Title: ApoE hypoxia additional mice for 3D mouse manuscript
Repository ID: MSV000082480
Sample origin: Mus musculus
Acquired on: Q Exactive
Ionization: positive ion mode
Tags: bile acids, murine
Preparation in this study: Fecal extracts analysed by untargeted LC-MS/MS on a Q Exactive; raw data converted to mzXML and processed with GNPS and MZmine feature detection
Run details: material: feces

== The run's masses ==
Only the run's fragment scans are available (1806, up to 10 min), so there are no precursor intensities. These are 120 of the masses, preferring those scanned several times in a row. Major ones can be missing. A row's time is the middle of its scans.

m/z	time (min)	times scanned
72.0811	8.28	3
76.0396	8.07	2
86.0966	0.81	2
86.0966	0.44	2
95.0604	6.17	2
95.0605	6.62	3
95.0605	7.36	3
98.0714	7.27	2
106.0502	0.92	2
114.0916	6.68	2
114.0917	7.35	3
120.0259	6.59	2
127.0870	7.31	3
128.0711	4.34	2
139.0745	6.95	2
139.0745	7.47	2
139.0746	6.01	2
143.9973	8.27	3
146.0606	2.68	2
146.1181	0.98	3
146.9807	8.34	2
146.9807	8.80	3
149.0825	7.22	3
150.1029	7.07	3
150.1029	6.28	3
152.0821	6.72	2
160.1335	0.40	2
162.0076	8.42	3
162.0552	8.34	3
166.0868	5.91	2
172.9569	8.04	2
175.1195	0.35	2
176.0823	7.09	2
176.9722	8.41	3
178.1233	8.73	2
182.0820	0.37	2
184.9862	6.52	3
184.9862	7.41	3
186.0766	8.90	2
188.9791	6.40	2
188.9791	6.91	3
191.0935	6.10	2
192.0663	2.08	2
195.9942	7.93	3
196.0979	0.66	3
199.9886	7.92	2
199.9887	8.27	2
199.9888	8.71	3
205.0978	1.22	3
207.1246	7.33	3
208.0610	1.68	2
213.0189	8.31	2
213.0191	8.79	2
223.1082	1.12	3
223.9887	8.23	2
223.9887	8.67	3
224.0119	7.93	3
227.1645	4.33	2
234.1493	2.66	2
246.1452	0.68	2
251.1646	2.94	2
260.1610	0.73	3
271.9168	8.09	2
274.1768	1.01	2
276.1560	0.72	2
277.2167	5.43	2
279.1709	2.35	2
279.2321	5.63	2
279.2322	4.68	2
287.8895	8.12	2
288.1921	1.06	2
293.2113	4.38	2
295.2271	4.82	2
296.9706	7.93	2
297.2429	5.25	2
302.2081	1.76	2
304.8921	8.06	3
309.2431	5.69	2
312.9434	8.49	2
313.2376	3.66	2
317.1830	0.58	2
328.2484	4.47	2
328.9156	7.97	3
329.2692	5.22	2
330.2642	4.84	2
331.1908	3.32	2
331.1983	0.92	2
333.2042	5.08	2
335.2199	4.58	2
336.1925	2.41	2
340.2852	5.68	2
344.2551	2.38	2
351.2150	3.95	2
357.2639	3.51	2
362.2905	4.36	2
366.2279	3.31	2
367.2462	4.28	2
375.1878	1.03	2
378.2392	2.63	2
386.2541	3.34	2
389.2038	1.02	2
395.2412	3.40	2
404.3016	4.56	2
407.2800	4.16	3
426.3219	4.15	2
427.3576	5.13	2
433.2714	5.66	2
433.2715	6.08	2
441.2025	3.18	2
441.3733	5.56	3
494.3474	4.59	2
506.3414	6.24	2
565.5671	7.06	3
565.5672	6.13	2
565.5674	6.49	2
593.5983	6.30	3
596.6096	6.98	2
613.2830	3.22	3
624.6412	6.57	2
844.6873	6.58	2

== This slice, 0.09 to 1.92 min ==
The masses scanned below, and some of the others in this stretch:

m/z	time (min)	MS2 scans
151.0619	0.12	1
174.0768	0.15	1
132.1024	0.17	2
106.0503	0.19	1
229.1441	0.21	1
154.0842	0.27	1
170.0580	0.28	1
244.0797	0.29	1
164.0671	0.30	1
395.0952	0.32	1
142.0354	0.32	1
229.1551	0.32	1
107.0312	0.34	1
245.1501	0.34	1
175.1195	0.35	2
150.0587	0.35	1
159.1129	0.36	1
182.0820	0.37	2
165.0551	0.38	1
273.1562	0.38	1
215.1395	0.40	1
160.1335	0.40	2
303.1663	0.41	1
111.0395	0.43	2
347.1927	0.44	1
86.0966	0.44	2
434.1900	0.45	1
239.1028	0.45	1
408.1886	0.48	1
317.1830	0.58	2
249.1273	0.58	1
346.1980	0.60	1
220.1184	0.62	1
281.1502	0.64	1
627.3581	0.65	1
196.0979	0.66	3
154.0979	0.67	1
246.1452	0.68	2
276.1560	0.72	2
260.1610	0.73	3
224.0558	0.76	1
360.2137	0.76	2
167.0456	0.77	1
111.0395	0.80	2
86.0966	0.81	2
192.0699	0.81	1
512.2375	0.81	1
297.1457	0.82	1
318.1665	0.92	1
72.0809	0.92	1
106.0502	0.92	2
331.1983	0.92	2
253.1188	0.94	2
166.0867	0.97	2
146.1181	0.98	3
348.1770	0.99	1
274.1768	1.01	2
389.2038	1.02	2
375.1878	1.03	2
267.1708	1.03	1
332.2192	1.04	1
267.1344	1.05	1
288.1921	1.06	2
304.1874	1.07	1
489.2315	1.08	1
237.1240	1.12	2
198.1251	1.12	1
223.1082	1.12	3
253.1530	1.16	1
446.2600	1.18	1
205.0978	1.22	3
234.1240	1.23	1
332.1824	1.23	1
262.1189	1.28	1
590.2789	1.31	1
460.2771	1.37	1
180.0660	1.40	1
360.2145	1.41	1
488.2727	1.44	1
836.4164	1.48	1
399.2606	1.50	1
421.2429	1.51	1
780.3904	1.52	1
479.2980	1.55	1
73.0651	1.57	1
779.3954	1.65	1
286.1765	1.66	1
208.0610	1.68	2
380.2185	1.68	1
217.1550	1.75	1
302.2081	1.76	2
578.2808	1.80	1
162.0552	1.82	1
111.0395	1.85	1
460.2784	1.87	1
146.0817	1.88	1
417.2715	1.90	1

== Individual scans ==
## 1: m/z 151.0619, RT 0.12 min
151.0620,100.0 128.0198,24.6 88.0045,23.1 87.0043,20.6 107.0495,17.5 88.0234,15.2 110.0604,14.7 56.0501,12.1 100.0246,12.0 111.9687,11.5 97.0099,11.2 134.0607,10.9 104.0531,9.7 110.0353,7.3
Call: Ion formula probably C5H12NO2S+. What was isolated is the M+1 isotope of that ion.

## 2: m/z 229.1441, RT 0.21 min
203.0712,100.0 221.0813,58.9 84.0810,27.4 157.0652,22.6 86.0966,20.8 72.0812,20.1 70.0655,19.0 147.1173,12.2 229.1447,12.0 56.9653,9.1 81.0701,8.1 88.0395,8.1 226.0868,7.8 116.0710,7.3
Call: By mass alone: 86.0966 C5H12N+, 84.0810 C5H10N+, 81.0701 C6H9+, 72.0812 C4H10N+, 70.0655 C4H8N+. Possible markers: 86.0966 (leucine or isoleucine immonium), 84.0810 (lysine or pipecolate immonium), 70.0655 (proline immonium). No confident formula. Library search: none.

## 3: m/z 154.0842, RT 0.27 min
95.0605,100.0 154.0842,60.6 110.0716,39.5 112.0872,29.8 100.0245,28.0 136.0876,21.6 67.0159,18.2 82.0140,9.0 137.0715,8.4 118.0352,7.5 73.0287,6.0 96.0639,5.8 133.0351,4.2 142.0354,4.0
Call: Ion formula C6H13NNaO2+; adduct and structure open. Another ion of the same compound would help confirm this.

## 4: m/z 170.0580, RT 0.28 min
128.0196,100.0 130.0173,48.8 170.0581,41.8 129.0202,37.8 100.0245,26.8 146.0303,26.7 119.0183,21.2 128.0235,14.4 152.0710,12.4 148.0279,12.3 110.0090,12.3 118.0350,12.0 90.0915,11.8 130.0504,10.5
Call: Ion formula C6H13KNO2+; adduct and structure open. Another ion of the same compound would help confirm this. Some main peaks are unassigned, so the spectrum may be mixed.

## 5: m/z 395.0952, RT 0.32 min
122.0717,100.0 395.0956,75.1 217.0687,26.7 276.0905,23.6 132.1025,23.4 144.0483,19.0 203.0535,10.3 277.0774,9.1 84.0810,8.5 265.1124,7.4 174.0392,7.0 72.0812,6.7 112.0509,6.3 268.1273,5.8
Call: By mass alone: 132.1025 C6H14NO2+, 122.0717 C6H8N3+, 112.0509 C4H6N3O+, 84.0810 C5H10N+, 72.0812 C4H10N+. No confident formula. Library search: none.

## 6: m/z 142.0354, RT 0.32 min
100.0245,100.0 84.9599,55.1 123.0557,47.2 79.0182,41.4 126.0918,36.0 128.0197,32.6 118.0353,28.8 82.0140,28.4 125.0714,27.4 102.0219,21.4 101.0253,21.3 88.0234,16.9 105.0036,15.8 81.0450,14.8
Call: Neutral losses: C2H2O to 100.0245, C2H4O2 to 82.0140. No confident formula. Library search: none.

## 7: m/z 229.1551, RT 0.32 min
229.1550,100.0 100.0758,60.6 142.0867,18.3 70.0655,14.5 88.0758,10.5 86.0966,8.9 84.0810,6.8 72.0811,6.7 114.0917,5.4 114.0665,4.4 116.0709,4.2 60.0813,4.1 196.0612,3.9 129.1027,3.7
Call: Ion formula C11H21N2O3+; adduct and structure open.
Peak formulas, by exact mass:
- 60.0813 C3H10N+
- 70.0655 C4H8N+
- 72.0811 C4H10N+
- 84.0810 C5H10N+
- 86.0966 C5H12N+
- 88.0758 C4H10NO+
- 100.0758 C5H10NO+
- 114.0917 C6H12NO+
- 116.0709 C5H10NO2+
- 129.1027 C6H13N2O+
- 142.0867 C7H12NO2+ (C4H9NO lost)
- 229.1550 C11H21N2O3+ (precursor)

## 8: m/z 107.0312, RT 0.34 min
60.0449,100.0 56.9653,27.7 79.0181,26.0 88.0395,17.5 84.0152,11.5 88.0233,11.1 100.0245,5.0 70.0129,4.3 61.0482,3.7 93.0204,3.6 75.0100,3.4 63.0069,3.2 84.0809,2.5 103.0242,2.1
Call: No confident formula. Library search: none.

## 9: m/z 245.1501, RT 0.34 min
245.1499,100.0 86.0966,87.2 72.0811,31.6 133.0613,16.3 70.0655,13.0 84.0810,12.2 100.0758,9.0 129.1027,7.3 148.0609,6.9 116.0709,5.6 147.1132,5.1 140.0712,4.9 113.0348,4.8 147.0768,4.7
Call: C11H21N2O4+; most likely C11H20N2O4 as [M+H]+. No structure assigned. Class: Carboxylic acids and derivatives.
Peak formulas, by exact mass:
- 70.0655 C4H8N+
- 72.0811 C4H10N+
- 84.0810 C5H10N+
- 86.0966 C5H12N+
- 100.0758 C5H10NO+
- 113.0348 C4H5N2O2+
- 116.0709 C5H10NO2+
- 129.1027 C6H13N2O+
- 133.0613 C4H9N2O3+
- 140.0712 C7H10NO2+
- 147.0768 C5H11N2O3+ (C6H10O lost)
- 147.1132 C6H15N2O2+ (C5H6O2 lost)
- 148.0609 C5H10NO4+ (C6H11N lost)
- 245.1499 C11H21N2O4+ (precursor)

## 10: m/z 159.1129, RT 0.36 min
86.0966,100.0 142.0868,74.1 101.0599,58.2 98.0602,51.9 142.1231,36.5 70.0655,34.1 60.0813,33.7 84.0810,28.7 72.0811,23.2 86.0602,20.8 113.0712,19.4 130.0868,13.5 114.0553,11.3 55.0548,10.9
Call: C7H15N2O2+; most likely C7H14N2O2 as [M+H]+. No structure assigned.
Peak formulas, by exact mass:
- 55.0548 C4H7+
- 60.0813 C3H10N+ (C4H5NO2 lost)
- 70.0655 C4H8N+ (C3H7NO2 lost)
- 72.0811 C4H10N+ (C3H5NO2 lost)
- 84.0810 C5H10N+ (C2H5NO2 lost)
- 86.0602 C4H8NO+ (C3H7NO lost)
- 86.0966 C5H12N+ (C2H3NO2 lost)
- 98.0602 C5H8NO+ (C2H7NO lost)
- 101.0599 C5H9O2+ (C2H6N2 lost)
- 113.0712 C5H9N2O+ (C2H6O lost)
- 114.0553 C5H8NO2+ (C2H7N lost)
- 130.0868 C6H12NO2+ (CH3N lost)
- 142.0868 C7H12NO2+ (NH3 lost)

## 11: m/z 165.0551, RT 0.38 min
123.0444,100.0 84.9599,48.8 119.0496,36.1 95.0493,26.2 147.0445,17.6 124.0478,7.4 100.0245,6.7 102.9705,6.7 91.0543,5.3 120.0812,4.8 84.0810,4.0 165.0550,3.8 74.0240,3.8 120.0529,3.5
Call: Ion formula C9H9O3+; adduct and structure open.
Peak formulas, by exact mass:
- 91.0543 C7H7+ (C2H2O3 lost)
- 95.0493 C6H7O+ (C3H2O2 lost)
- 119.0496 C8H7O+ (CH2O2 lost)
- 123.0444 C7H7O2+ (C2H2O lost)
- 147.0445 C9H7O2+ (H2O lost)
- 165.0550 C9H9O3+ (precursor)

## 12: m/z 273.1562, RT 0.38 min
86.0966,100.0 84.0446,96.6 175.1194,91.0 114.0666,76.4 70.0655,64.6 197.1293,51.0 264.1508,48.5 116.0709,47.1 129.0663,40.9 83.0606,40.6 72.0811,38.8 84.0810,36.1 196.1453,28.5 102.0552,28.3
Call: Ion formula probably C11H21N4O4+.
Peak formulas, by exact mass:
- 70.0655 C4H8N+
- 72.0811 C4H10N+
- 83.0606 C4H7N2+
- 84.0446 C4H6NO+
- 84.0810 C5H10N+
- 86.0966 C5H12N+
- 102.0552 C4H8NO2+
- 114.0666 C4H8N3O+
- 116.0709 C5H10NO2+
- 129.0663 C5H9N2O2+
- 175.1194 C6H15N4O2+ (C5H6O2 lost)
- 196.1453 C10H18N3O+ (CH3NO3 lost)
- 197.1293 C10H17N2O2+ (CH4N2O2 lost)

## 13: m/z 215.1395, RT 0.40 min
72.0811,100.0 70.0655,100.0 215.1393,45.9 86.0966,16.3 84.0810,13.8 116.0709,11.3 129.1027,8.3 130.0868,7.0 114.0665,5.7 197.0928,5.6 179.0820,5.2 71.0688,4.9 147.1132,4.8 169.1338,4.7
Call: Ion formula C10H19N2O3+; adduct and structure open. Class: Carboxylic acids and derivatives.
Peak formulas, by exact mass:
- 70.0655 C4H8N+
- 72.0811 C4H10N+
- 84.0810 C5H10N+
- 86.0966 C5H12N+
- 116.0709 C5H10NO2+ (C5H9NO lost)
- 129.1027 C6H13N2O+ (C4H6O2 lost)
- 130.0868 C6H12NO2+ (C4H7NO lost)
- 147.1132 C6H15N2O2+ (C4H4O lost)
- 169.1338 C9H17N2O+ (CH2O2 lost)
- 215.1393 C10H19N2O3+ (precursor)

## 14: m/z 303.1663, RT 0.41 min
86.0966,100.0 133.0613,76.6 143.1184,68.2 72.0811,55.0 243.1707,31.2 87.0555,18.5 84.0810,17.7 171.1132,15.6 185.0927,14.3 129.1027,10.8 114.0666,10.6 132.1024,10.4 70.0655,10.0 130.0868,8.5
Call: C12H23N4O5+; most likely C12H22N4O5 as [M+H]+. No structure assigned. Class: Polypeptides.
Peak formulas, by exact mass:
- 70.0655 C4H8N+
- 72.0811 C4H10N+
- 84.0810 C5H10N+
- 86.0966 C5H12N+
- 87.0555 C3H7N2O+
- 114.0666 C4H8N3O+
- 129.1027 C6H13N2O+
- 130.0868 C6H12NO2+
- 132.1024 C6H14NO2+
- 133.0613 C4H9N2O3+
- 143.1184 C7H15N2O+
- 171.1132 C8H15N2O2+
- 185.0927 C8H13N2O3+

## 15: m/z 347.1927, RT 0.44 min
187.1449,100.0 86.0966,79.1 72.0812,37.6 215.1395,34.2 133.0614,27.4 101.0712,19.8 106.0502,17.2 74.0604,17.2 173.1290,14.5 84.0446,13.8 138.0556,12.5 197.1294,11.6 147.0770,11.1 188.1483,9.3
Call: C14H27N4O6+; most likely C14H26N4O6 as [M+H]+. No structure assigned.
Peak formulas, by exact mass:
- 72.0812 C4H10N+
- 74.0604 C3H8NO+
- 84.0446 C4H6NO+
- 86.0966 C5H12N+
- 101.0712 C4H9N2O+
- 106.0502 C3H8NO3+
- 133.0614 C4H9N2O3+
- 138.0556 C7H8NO2+
- 147.0770 C5H11N2O3+
- 173.1290 C8H17N2O2+
- 187.1449 C9H19N2O2+
- 197.1294 C10H17N2O2+
- 215.1395 C10H19N2O3+

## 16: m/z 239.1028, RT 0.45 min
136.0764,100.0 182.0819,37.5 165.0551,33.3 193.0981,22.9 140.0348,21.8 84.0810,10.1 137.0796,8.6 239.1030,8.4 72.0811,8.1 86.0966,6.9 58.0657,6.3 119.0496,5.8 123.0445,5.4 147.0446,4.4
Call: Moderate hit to Gly-Tyr, NCC(=O)NC(Cc1ccc(O)cc1)C(=O)O; C11H14N2O4 as [M+H]+. The formula is firmer than the structure. Compound class: Organic acids and derivatives > Carboxylic acids and derivatives.
Peak formulas, by exact mass:
- 72.0811 C4H10N+
- 84.0810 C5H10N+
- 86.0966 C5H12N+
- 119.0496 C8H7O+
- 123.0445 C7H7O2+
- 136.0764 C8H10NO+
- 140.0348 C6H6NO3+ (C5H9NO lost)
- 147.0446 C9H7O2+ (C2H8N2O2 lost)
- 165.0551 C9H9O3+ (C2H6N2O lost)
- 182.0819 C9H12NO3+ (C2H3NO lost)
- 193.0981 C10H13N2O2+ (CH2O2 lost)
- 239.1030 C11H15N2O4+ (precursor)

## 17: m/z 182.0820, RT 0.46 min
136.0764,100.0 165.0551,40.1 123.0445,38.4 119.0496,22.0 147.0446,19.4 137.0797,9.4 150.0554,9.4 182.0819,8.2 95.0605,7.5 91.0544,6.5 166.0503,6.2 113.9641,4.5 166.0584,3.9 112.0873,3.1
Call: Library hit: Tyrosine; C9H11NO3; [M+H]+; O=C(O)C(N)Cc1ccc(O)cc1. Class: Organic acids and derivatives / Carboxylic acids and derivatives.
Peak formulas, by exact mass:
- 91.0544 C7H7+ (C2H5NO3 lost)
- 119.0496 C8H7O+ (CH5NO2 lost)
- 123.0445 C7H7O2+ (C2H5NO lost)
- 136.0764 C8H10NO+ (CH2O2 lost)
- 147.0446 C9H7O2+ (H2O + NH3 lost)
- 165.0551 C9H9O3+ (NH3 lost)
- 182.0819 C9H12NO3+ (precursor)

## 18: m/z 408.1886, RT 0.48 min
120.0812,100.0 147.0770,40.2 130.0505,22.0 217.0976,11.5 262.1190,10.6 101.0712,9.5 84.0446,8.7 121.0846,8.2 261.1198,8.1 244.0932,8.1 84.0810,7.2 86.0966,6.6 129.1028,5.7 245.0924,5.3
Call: [M+H]+ of C18H25N5O6; probably Phe-Asn-Gln, NC(=O)CCC(NC(=O)C(CC(N)=O)NC(=O)C(N)Cc1ccccc1)C(=O)O or a near isomer. Class: Polypeptides.
Peak formulas, by exact mass:
- 84.0446 C4H6NO+
- 84.0810 C5H10N+
- 86.0966 C5H12N+
- 101.0712 C4H9N2O+
- 120.0812 C8H10N+
- 129.1028 C6H13N2O+
- 130.0505 C5H8NO3+
- 147.0770 C5H11N2O3+
- 217.0976 C12H13N2O2+
- 244.0932 C9H14N3O5+
- 245.0924 C13H13N2O3+
- 261.1198 C9H17N4O5+
- 262.1190 C13H16N3O3+

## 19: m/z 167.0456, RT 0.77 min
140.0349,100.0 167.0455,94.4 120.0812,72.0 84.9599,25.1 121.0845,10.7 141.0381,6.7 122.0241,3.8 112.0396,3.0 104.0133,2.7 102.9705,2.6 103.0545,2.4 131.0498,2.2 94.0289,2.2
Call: C7H7N2O3+; most likely C7H6N2O3 as [M+H]+. No structure assigned.

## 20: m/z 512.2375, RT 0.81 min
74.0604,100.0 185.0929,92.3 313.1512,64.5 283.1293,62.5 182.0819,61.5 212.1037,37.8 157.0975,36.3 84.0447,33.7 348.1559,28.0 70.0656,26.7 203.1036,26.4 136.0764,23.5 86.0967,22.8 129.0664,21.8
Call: By mass alone: 157.0975 C7H13N2O2+, 136.0764 C8H10NO+, 129.0664 C5H9N2O2+, 86.0967 C5H12N+, 84.0447 C4H6NO+, 74.0604 C3H8NO+, 70.0656 C4H8N+. Possible markers: 136.0764 (tyrosine immonium), 86.0967 (leucine or isoleucine immonium), 84.0447 (glutamate or glutamine fragment). Tentative formulas, best first: C25H35N3NaO7+ 0.14. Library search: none.

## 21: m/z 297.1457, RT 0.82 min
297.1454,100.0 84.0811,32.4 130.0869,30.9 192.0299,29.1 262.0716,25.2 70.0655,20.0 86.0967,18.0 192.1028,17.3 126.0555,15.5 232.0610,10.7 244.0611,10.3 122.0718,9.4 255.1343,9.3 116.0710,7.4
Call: Neutral losses: C2H2O to 255.1343. By mass alone: 130.0869 C6H12NO2+, 126.0555 C6H8NO2+, 122.0718 C6H8N3+, 116.0710 C5H10NO2+, 86.0967 C5H12N+, 84.0811 C5H10N+, 70.0655 C4H8N+. Possible markers: 86.0967 (leucine or isoleucine immonium), 84.0811 (lysine or pipecolate immonium), 70.0655 (proline immonium). Tentative formulas, best first: C14H21N2O5+ 0.09. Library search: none.

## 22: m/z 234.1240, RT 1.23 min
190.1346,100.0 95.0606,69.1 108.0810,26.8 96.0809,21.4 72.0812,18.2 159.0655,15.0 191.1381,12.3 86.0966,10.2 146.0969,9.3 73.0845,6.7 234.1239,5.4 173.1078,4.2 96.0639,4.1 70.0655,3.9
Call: C12H16N3O2+; most likely C12H15N3O2 as [M+H]+. No structure assigned.
Peak formulas, by exact mass:
- 72.0812 C4H10N+
- 86.0966 C5H12N+
- 95.0606 C5H7N2+
- 96.0809 C6H10N+
- 108.0810 C7H10N+
- 146.0969 C10H12N+ (C2H4N2O2 lost)
- 173.1078 C11H13N2+ (CH3NO2 lost)
- 190.1346 C11H16N3+ (CO2 lost)
- 234.1239 C12H16N3O2+ (precursor)
Structure candidates for C12H15N3O2 [M+H]+, most likely first:
- 36% Cc1ccc(C)n1C(Cc1cnc[nH]1)C(=O)O
- 64% other

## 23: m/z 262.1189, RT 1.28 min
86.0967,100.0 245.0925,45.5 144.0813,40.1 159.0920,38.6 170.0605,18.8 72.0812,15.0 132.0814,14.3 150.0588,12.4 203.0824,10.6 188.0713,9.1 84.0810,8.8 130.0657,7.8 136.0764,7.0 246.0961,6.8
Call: [M+H]+ of C13H15N3O3; probably Trp-gly, NC(Cc1c[nH]c2ccccc12)C(=O)NCC(=O)O or a near isomer. Class: Carboxylic acids and derivatives.
Peak formulas, by exact mass:
- 72.0812 C4H10N+
- 84.0810 C5H10N+
- 86.0967 C5H12N+
- 130.0657 C9H8N+
- 132.0814 C9H10N+
- 136.0764 C8H10NO+
- 144.0813 C10H10N+
- 159.0920 C10H11N2+
- 170.0605 C11H8NO+ (C2H8N2O2 lost)
- 188.0713 C11H10NO2+ (C2H6N2O lost)
- 203.0824 C11H11N2O2+ (C2H5NO lost)
- 245.0925 C13H13N2O3+ (NH3 lost)

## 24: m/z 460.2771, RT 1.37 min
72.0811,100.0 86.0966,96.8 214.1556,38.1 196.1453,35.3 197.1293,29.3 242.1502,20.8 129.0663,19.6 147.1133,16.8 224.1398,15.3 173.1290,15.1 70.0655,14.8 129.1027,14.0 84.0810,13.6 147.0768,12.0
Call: C20H38N5O7+; most likely C20H37N5O7 as [M+H]+. No structure assigned.
Peak formulas, by exact mass:
- 70.0655 C4H8N+
- 72.0811 C4H10N+
- 84.0810 C5H10N+
- 86.0966 C5H12N+
- 129.0663 C5H9N2O2+
- 129.1027 C6H13N2O+
- 147.0768 C5H11N2O3+
- 147.1133 C6H15N2O2+
- 173.1290 C8H17N2O2+
- 196.1453 C10H18N3O+
- 197.1293 C10H17N2O2+
- 214.1556 C10H20N3O2+
- 224.1398 C11H18N3O2+
- 242.1502 C11H20N3O3+

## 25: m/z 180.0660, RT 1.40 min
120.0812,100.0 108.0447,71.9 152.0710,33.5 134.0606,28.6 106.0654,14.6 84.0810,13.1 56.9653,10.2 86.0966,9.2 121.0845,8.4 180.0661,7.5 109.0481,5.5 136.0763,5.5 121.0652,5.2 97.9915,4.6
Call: Ion formula C9H10NO3+; adduct and structure open.
Peak formulas, by exact mass:
- 106.0654 C7H8N+ (C2H2O3 lost)
- 108.0447 C6H6NO+ (C3H4O2 lost)
- 121.0652 C8H9O+ (CHNO2 lost)
- 134.0606 C8H8NO+ (CH2O2 lost)
- 136.0763 C8H10NO+ (CO2 lost)
- 152.0710 C8H10NO2+ (CO lost)
- 180.0661 C9H10NO3+ (precursor)
Structure candidates, most likely first:
- 12% 2-[2-formyl-5-(hydroxymethyl)pyrrol-1-yl]propanoic acid, CC(C(=O)O)n1c(C=O)ccc1CO as [M+H-H2O]+ (in silico)
- 8% CC1C(=O)OCc2ccc(C=O)n21 as [M+H]+
- 80% other

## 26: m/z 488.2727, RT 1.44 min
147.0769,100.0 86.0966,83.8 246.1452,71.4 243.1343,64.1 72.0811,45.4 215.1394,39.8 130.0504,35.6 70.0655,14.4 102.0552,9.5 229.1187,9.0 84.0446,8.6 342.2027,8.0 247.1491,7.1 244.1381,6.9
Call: C21H38N5O8+; most likely C21H37N5O8 as [M+H]+. No structure assigned.
Peak formulas, by exact mass:
- 70.0655 C4H8N+
- 72.0811 C4H10N+
- 84.0446 C4H6NO+
- 86.0966 C5H12N+
- 102.0552 C4H8NO2+
- 130.0504 C5H8NO3+
- 147.0769 C5H11N2O3+
- 215.1394 C10H19N2O3+
- 229.1187 C10H17N2O4+
- 243.1343 C11H19N2O4+
- 246.1452 C10H20N3O4+
- 342.2027 C16H28N3O5+

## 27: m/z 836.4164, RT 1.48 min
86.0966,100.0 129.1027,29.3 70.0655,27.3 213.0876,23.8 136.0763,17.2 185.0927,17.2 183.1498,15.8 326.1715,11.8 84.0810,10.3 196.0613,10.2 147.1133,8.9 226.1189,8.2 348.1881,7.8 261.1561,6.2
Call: Ion formula C37H58N9O13+; adduct and structure open. Class: Polypeptides.
Peak formulas, by exact mass:
- 70.0655 C4H8N+
- 84.0810 C5H10N+
- 86.0966 C5H12N+
- 129.1027 C6H13N2O+
- 136.0763 C8H10NO+
- 147.1133 C6H15N2O2+
- 183.1498 C10H19N2O+
- 185.0927 C8H13N2O3+
- 196.0613 C9H10NO4+
- 213.0876 C9H13N2O4+
- 226.1189 C10H16N3O3+
- 261.1561 C10H21N4O4+
- 326.1715 C15H24N3O5+
- 348.1881 C13H26N5O6+

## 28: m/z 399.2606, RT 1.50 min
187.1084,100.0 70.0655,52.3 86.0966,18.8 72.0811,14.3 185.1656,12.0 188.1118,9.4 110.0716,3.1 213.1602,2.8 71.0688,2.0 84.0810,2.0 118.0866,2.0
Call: C19H35N4O5+; most likely C19H34N4O5 as [M+H]+. No structure assigned. Class: Polypeptides.
Peak formulas, by exact mass:
- 70.0655 C4H8N+
- 72.0811 C4H10N+
- 86.0966 C5H12N+
- 185.1656 C10H21N2O+
- 187.1084 C8H15N2O3+
Structure candidates for C19H34N4O5 [M+H]+, most likely first:
- 6% CC(C)CC(N)C(=O)NC(C(=O)N1CCCC1C(=O)NC(C)C(=O)O)C(C)C (in silico)
- 4% CCC(C)C(N)C(=O)NC(C(=O)N1CCCC1C(=O)NC(C)C(=O)O)C(C)C (in silico)
- 4% CCC(C)C(NC(=O)C(N)C(C)C)C(=O)N1CCCC1C(=O)NC(C)C(=O)O (in silico)
- 86% other

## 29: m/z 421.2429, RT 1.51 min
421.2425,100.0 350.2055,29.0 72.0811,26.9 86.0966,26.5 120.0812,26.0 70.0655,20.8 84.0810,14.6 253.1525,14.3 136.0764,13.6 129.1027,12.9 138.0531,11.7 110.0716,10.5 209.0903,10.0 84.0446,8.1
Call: Comes out with scan 28, and the two masses fit one molecule, C19H34N4O5, as [M+H]+ there and [M+Na]+ here. The ion is then C19H34N4NaO5+.
Peak formulas, by exact mass:
- 70.0655 C4H8N+
- 72.0811 C4H10N+
- 84.0446 C4H6NO+
- 84.0810 C5H10N+
- 86.0966 C5H12N+
- 110.0716 C5H8N3+
- 120.0812 C8H10N+
- 129.1027 C6H13N2O+
- 136.0764 C8H10NO+
- 138.0531 C5H9NNaO2+
- 209.0903 C8H14N2NaO3+
- 253.1525 C11H22N2NaO3+
- 350.2055 C16H29N3NaO4+ (C3H5NO lost)
- 421.2425 C19H34N4NaO5+ (precursor)

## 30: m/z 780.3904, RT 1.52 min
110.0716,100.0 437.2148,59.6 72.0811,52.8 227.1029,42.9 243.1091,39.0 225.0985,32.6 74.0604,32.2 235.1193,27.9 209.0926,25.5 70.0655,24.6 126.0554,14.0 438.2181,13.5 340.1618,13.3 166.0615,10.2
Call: Ion formula probably C34H54N9O12+.
Peak formulas, by exact mass:
- 70.0655 C4H8N+
- 72.0811 C4H10N+
- 74.0604 C3H8NO+
- 110.0716 C5H8N3+
- 126.0554 C6H8NO2+
- 166.0615 C7H8N3O2+
- 209.0926 C10H13N2O3+
- 227.1029 C10H15N2O4+
Structure candidates for C34H53N9O12 [M+H]+, most likely first:
- 16% CC(=O)NC(C(=O)NC(C(=O)NC(C(=O)N1CCCC1C(=O)N1CCCC1C(=O)NC(Cc1cnc[nH]1)C(=O)NC(CO)C(=O)O)C(C)C)C(C)O)C(C)O (in silico)
- 84% other

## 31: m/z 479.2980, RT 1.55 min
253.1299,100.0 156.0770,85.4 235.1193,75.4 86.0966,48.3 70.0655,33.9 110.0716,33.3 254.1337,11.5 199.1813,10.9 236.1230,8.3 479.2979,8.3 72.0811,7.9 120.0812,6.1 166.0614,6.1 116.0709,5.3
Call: Ion formula C23H39N6O5+; adduct and structure open. Class: Polypeptides.
Peak formulas, by exact mass:
- 70.0655 C4H8N+
- 72.0811 C4H10N+
- 86.0966 C5H12N+
- 110.0716 C5H8N3+
- 116.0709 C5H10NO2+
- 120.0812 C8H10N+
- 156.0770 C6H10N3O2+
- 166.0614 C7H8N3O2+
- 199.1813 C11H23N2O+
- 235.1193 C11H15N4O2+
- 253.1299 C11H17N4O3+
- 479.2979 C23H39N6O5+ (precursor)

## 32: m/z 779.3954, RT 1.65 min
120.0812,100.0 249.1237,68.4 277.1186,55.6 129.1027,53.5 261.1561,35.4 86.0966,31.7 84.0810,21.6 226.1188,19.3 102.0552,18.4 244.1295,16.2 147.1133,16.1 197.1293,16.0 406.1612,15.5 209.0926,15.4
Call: Ion formula C35H55N8O12+; adduct and structure open. Class: Carboxylic acids and derivatives.
Peak formulas, by exact mass:
- 84.0810 C5H10N+
- 86.0966 C5H12N+
- 102.0552 C4H8NO2+
- 120.0812 C8H10N+
- 129.1027 C6H13N2O+
- 147.1133 C6H15N2O2+
- 197.1293 C10H17N2O2+
- 209.0926 C10H13N2O3+
- 226.1188 C10H16N3O3+
- 244.1295 C10H18N3O4+
- 249.1237 C13H17N2O3+
- 261.1561 C10H21N4O4+
- 277.1186 C14H17N2O4+

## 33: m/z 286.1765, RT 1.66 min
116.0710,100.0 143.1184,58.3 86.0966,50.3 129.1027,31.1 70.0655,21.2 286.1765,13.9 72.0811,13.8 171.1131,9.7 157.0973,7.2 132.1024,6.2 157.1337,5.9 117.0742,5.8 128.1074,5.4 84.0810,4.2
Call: [M+H]+ of C13H23N3O4; a weak lead is Gly-Ile-Pro, CCC(C)C(NC(=O)CN)C(=O)N1CCCC1C(=O)O or something close to it. Class: Carboxylic acids and derivatives.
Peak formulas, by exact mass:
- 70.0655 C4H8N+
- 72.0811 C4H10N+
- 84.0810 C5H10N+
- 86.0966 C5H12N+
- 116.0710 C5H10NO2+
- 128.1074 C7H14NO+
- 129.1027 C6H13N2O+
- 132.1024 C6H14NO2+
- 143.1184 C7H15N2O+
- 157.0973 C7H13N2O2+
- 157.1337 C8H17N2O+
- 171.1131 C8H15N2O2+
- 286.1765 C13H24N3O4+ (precursor)

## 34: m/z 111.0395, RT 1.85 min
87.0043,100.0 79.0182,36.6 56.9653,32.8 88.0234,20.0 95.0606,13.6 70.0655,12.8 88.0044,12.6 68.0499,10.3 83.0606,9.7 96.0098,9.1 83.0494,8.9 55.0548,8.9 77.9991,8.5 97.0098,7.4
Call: No confident formula. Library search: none.

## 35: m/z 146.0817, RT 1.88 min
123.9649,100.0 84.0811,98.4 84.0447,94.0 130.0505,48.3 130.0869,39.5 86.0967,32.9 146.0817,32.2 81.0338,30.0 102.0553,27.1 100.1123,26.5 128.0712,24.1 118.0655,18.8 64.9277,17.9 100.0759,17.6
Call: C6H12NO3+; most likely C6H11NO3 as [M+H]+. No structure assigned.
Peak formulas, by exact mass:
- 81.0338 C5H5O+
- 84.0447 C4H6NO+ (C2H6O2 lost)
- 84.0811 C5H10N+ (CH2O3 lost)
- 100.0759 C5H10NO+ (CH2O2 lost)
- 102.0553 C4H8NO2+ (C2H4O lost)
- 128.0712 C6H10NO2+ (H2O lost)
- 130.0505 C5H8NO3+ (CH4 lost)
- 146.0817 C6H12NO3+ (precursor)

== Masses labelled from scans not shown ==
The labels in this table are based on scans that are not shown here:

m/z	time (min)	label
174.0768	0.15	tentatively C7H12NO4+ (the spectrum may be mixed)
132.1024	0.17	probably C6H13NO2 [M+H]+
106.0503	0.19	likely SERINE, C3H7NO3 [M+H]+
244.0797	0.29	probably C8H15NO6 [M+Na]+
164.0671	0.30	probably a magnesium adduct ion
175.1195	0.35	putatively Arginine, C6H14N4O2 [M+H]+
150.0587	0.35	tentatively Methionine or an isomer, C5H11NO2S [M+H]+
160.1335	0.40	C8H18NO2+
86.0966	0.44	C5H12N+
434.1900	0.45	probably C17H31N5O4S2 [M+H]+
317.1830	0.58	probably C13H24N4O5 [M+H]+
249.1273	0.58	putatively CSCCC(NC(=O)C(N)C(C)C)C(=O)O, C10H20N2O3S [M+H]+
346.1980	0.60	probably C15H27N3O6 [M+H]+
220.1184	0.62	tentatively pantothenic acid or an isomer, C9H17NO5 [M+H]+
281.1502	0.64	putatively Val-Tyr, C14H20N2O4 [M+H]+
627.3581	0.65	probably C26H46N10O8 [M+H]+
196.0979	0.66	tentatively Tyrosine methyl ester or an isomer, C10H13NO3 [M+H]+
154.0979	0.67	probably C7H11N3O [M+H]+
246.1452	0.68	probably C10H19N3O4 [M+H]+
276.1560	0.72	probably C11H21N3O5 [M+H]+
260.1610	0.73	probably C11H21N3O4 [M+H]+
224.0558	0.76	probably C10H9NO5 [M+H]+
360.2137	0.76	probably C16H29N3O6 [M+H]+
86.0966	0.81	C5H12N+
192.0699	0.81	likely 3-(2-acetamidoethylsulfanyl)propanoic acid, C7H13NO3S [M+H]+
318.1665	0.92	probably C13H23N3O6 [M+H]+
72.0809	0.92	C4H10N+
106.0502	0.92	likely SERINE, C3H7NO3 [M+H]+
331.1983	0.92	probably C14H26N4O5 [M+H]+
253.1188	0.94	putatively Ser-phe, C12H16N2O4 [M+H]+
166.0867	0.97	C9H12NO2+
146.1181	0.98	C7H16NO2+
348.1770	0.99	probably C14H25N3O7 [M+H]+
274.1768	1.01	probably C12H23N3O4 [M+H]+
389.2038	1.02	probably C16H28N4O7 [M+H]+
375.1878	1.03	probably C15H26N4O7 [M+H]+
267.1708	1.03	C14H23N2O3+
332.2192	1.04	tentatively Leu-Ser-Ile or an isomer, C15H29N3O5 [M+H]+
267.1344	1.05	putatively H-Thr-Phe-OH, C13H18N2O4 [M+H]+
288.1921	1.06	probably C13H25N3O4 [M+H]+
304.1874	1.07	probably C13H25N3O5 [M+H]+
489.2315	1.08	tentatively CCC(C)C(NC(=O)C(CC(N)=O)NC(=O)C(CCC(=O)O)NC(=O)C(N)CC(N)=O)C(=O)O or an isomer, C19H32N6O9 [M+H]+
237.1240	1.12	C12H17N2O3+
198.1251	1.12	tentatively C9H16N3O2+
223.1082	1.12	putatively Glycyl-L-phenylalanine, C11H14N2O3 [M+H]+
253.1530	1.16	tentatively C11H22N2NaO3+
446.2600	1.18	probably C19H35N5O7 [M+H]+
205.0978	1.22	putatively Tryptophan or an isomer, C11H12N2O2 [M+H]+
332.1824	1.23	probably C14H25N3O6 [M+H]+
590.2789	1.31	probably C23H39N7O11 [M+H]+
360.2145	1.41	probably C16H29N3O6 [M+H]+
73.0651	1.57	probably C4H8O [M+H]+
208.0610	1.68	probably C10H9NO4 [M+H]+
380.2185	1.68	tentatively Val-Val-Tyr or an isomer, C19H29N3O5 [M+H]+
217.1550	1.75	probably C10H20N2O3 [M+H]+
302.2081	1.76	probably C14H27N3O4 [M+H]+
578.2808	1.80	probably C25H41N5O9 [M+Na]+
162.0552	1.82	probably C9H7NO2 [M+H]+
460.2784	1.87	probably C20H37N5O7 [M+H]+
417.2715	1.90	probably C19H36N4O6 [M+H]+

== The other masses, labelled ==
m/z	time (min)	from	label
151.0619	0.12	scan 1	perhaps an isotope peak of C5H12NO2S+
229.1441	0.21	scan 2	unknown
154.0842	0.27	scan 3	probably C6H13NNaO2+
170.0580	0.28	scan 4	probably C6H13KNO2+ (the spectrum may be mixed)
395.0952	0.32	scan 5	unknown
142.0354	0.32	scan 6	unknown
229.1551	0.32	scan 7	C11H21N2O3+
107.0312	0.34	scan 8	unknown
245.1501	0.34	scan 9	probably C11H20N2O4 [M+H]+
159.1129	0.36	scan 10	probably C7H14N2O2 [M+H]+
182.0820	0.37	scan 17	putatively Tyrosine, C9H11NO3 [M+H]+
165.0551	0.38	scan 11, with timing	probably [M+H-NH3]+ of the molecule that gives 182.0820 (putatively Tyrosine)
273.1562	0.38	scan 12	tentatively C11H21N4O4+
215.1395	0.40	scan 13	C10H19N2O3+
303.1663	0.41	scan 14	probably C12H22N4O5 [M+H]+
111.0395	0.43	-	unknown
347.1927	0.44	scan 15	probably C14H26N4O6 [M+H]+
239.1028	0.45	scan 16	tentatively Gly-Tyr or an isomer, C11H14N2O4 [M+H]+
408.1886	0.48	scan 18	likely Phe-Asn-Gln or an isomer, C18H25N5O6 [M+H]+
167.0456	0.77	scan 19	probably C7H6N2O3 [M+H]+
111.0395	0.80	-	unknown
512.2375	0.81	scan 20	unknown
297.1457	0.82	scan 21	unknown
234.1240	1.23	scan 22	probably C12H15N3O2 [M+H]+
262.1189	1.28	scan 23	likely Trp-gly or an isomer, C13H15N3O3 [M+H]+
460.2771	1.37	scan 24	probably C20H37N5O7 [M+H]+
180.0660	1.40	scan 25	C9H10NO3+
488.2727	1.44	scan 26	probably C21H37N5O8 [M+H]+
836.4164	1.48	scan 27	C37H58N9O13+
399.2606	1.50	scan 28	probably C19H34N4O5 [M+H]+
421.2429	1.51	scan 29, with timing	probably [M+Na]+ of the molecule that gives 399.2606 (C19H34N4O5)
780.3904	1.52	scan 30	tentatively C34H54N9O12+
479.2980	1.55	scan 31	C23H39N6O5+
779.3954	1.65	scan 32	C35H55N8O12+
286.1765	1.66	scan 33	tentatively Gly-Ile-Pro or an isomer, C13H23N3O4 [M+H]+
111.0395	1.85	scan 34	unknown
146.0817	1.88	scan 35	probably C6H11NO3 [M+H]+

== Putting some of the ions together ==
- At 0.37 min, 2 masses probably come from one molecule, putatively Tyrosine (C9H11NO3): 182.0820 [M+H]+ and 165.0551 [M+H-NH3]+.
- At 1.50 min, 2 masses probably come from one molecule, C19H34N4O5: 399.2606 [M+H]+ and 421.2429 [M+Na]+.